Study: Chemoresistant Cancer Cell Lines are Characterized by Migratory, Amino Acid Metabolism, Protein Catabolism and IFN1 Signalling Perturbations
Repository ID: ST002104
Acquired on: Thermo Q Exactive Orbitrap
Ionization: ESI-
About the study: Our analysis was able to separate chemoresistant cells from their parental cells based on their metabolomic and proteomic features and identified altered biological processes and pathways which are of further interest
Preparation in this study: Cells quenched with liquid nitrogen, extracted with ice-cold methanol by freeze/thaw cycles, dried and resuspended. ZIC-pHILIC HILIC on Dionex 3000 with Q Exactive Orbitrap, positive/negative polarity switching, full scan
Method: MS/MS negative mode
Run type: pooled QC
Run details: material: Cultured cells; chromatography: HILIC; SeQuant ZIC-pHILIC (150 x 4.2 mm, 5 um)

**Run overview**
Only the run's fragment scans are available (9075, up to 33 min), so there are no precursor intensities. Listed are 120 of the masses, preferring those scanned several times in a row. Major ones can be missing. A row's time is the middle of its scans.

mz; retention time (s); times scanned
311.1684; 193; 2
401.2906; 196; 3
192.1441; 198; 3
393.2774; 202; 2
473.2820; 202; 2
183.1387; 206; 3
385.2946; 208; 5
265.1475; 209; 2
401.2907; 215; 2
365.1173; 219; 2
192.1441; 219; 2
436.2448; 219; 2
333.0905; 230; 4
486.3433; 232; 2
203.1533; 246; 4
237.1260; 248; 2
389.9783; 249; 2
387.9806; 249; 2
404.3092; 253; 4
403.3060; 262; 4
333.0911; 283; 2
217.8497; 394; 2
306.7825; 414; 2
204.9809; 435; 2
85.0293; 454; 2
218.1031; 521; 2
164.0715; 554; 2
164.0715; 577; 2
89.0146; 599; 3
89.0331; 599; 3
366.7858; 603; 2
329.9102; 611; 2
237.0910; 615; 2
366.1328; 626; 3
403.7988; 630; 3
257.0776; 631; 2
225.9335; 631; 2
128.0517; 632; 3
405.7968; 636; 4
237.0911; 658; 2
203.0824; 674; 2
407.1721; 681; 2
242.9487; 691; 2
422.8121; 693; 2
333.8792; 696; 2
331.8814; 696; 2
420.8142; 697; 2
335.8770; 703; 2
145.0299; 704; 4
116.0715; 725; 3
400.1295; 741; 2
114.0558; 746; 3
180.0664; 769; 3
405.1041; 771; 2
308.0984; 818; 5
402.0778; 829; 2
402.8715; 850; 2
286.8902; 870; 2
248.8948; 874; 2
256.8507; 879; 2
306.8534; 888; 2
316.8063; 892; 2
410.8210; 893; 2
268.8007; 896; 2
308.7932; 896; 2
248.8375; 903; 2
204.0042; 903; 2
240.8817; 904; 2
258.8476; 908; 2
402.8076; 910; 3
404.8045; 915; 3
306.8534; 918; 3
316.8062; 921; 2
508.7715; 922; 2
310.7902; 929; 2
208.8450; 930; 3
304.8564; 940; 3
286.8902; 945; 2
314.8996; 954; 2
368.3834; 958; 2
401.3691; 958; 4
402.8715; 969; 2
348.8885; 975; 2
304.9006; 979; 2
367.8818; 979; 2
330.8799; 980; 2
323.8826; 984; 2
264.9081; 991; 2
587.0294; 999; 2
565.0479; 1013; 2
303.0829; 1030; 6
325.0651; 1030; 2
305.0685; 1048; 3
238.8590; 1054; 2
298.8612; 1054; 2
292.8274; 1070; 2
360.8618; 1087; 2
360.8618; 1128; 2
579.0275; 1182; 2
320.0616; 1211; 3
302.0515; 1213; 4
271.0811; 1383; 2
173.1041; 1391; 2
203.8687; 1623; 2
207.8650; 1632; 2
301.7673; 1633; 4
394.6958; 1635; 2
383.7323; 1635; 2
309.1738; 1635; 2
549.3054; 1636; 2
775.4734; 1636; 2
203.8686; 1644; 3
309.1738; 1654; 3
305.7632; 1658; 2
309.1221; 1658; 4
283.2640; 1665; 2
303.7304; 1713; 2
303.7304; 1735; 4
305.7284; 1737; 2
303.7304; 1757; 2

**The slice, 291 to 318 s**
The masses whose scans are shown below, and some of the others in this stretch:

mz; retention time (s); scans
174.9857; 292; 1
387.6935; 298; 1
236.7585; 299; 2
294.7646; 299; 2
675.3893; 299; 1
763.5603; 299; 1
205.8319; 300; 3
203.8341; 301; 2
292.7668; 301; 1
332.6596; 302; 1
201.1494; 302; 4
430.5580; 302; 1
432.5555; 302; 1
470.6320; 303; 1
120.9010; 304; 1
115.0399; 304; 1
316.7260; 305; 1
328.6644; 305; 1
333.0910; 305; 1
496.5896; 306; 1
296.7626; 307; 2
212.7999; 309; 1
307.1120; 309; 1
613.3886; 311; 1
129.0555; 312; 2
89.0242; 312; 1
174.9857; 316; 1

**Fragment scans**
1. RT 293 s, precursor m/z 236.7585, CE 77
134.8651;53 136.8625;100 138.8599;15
Reads as inorganic or metal-containing ion.

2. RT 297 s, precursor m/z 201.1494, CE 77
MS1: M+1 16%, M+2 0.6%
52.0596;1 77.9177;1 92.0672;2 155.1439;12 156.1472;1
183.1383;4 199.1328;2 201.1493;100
Ion formula C11H21O3-; adduct and structure open.
Peaks:
- 155.1439 C10H19O- (CH2O2 lost)
- 183.1383 C11H19O2- (H2O lost)
- 201.1493 C11H21O3- (precursor)

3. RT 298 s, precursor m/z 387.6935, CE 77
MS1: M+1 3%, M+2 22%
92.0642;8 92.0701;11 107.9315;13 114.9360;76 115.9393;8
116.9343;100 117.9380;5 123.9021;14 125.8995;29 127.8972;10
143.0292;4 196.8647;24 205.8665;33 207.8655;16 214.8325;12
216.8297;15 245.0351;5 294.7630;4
Reads as inorganic or metal-containing ion.

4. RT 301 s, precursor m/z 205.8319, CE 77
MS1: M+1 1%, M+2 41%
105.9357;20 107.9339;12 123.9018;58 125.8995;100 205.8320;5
Reads as inorganic or metal-containing ion.

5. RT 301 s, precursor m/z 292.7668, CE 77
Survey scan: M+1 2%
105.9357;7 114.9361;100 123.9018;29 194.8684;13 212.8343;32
Reads as inorganic or metal-containing ion.

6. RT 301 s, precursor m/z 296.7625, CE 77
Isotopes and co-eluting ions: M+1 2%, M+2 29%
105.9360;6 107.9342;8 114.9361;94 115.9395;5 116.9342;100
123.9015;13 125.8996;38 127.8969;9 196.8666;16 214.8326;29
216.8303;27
Reads as inorganic or metal-containing ion.

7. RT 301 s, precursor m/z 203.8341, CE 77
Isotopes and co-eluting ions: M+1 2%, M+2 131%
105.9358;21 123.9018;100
Reads as inorganic or metal-containing ion.

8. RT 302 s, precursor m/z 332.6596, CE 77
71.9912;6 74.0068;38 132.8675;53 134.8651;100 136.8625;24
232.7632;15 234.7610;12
Reads as inorganic or metal-containing ion.

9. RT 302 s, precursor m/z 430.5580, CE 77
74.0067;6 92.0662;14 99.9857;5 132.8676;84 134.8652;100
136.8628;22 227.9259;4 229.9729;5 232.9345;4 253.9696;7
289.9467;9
Reads as inorganic or metal-containing ion.

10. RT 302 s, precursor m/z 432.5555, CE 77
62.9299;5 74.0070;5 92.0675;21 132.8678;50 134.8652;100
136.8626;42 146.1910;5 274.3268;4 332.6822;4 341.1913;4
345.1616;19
Reads as inorganic or metal-containing ion.

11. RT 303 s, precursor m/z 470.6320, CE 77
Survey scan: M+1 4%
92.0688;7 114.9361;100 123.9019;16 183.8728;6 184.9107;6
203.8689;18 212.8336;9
Reads as inorganic or metal-containing ion.

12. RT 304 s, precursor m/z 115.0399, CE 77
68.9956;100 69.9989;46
C5H7O3-; most likely C5H8O3 as [M-H]-. No structure assigned. The spectrum may be mixed.

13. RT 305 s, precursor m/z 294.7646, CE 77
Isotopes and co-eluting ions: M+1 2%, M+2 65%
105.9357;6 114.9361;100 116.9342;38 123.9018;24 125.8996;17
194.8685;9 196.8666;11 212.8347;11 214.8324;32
Reads as inorganic or metal-containing ion.

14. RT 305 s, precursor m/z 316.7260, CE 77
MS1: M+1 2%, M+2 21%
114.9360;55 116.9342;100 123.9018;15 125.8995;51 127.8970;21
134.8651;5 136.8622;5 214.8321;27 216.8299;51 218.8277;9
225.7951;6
Reads as inorganic or metal-containing ion.

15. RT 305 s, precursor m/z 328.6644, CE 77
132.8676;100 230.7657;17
Reads as inorganic or metal-containing ion.

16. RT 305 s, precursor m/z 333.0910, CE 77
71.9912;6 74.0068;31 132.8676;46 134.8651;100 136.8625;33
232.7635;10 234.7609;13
Tentative composition C16H17N2O4S-. Much of the strong signal is not assigned to this ion. The spectrum may be mixed.

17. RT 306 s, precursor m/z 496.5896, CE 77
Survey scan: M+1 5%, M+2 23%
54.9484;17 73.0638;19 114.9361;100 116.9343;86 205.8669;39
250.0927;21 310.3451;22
Reads as inorganic or metal-containing ion.

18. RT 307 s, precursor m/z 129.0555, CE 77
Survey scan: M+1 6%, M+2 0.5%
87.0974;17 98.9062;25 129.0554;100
Ion formula C6H9O3-; adduct and structure open. A better scan would help confirm this.

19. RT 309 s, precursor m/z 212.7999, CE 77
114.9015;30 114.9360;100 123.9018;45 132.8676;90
Reads as inorganic or metal-containing ion. The spectrum may be mixed.

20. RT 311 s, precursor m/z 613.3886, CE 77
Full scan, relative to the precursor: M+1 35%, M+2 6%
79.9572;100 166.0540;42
Tentative formulas, best first: C32H57N2O7S-, score 0.69. The first would be C32H58N2O7S as [M-H]-.

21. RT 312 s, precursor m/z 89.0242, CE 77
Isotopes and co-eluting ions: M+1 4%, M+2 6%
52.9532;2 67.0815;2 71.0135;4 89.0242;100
C3H5O3-; most likely C3H6O3 as [M-H]-. No structure assigned.

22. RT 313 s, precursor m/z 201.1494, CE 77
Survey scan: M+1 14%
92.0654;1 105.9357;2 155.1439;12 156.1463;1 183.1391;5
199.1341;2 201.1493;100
Ion formula C11H21O3-; adduct and structure open.
Peaks:
- 155.1439 C10H19O- (CH2O2 lost)
- 183.1391 C11H19O2- (H2O lost)
- 201.1493 C11H21O3- (precursor)

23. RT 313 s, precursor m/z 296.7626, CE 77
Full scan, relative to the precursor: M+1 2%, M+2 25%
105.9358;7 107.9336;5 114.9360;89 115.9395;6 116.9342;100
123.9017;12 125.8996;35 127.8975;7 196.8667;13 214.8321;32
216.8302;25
Reads as inorganic or metal-containing ion.

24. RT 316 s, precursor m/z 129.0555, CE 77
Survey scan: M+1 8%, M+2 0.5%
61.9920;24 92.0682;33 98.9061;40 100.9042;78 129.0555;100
Ion formula C6H9O3-; adduct and structure open. Much of the strong signal is not assigned to this ion.

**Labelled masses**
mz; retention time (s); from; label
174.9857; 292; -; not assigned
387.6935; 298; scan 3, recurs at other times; probably an inorganic or metal-containing ion (perhaps background, or a peak's tail)
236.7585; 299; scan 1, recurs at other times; probably an inorganic or metal-containing ion (perhaps background, or a peak's tail)
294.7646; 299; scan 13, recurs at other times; probably an inorganic or metal-containing ion (perhaps background, or a peak's tail)
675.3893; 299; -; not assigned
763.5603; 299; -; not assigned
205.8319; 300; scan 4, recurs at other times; probably an inorganic or metal-containing ion (perhaps background, or a peak's tail)
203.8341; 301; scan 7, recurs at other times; probably an inorganic or metal-containing ion (perhaps background, or a peak's tail)
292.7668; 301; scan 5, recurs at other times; probably an inorganic or metal-containing ion (perhaps background, or a peak's tail)
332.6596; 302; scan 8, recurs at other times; probably an inorganic or metal-containing ion (perhaps background, or a peak's tail)
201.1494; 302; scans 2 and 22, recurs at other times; C11H21O3- (perhaps background, or a peak's tail)
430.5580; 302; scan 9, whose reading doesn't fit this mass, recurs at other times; not assigned (perhaps background, or a peak's tail)
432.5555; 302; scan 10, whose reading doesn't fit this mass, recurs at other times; not assigned (perhaps background, or a peak's tail)
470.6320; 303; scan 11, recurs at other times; probably an inorganic or metal-containing ion (perhaps background, or a peak's tail)
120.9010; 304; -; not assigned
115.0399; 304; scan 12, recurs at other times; probably C5H8O3 [M-H]- (the spectrum may be mixed) (perhaps background, or a peak's tail)
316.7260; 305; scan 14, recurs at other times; probably an inorganic or metal-containing ion (perhaps background, or a peak's tail)
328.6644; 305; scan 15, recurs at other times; probably an inorganic or metal-containing ion (perhaps background, or a peak's tail)
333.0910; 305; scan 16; tentatively C16H17N2O4S- (the spectrum may be mixed)
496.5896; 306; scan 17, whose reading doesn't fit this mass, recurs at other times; not assigned (perhaps background, or a peak's tail)
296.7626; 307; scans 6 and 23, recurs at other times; probably an inorganic or metal-containing ion (perhaps background, or a peak's tail)
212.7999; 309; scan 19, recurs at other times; probably an inorganic or metal-containing ion (perhaps background, or a peak's tail)
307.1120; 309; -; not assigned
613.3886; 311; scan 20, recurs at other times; not assigned (perhaps background, or a peak's tail)
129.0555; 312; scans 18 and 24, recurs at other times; probably C6H9O3- (perhaps background, or a peak's tail)
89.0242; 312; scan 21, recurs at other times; probably C3H6O3 [M-H]- (perhaps background, or a peak's tail)
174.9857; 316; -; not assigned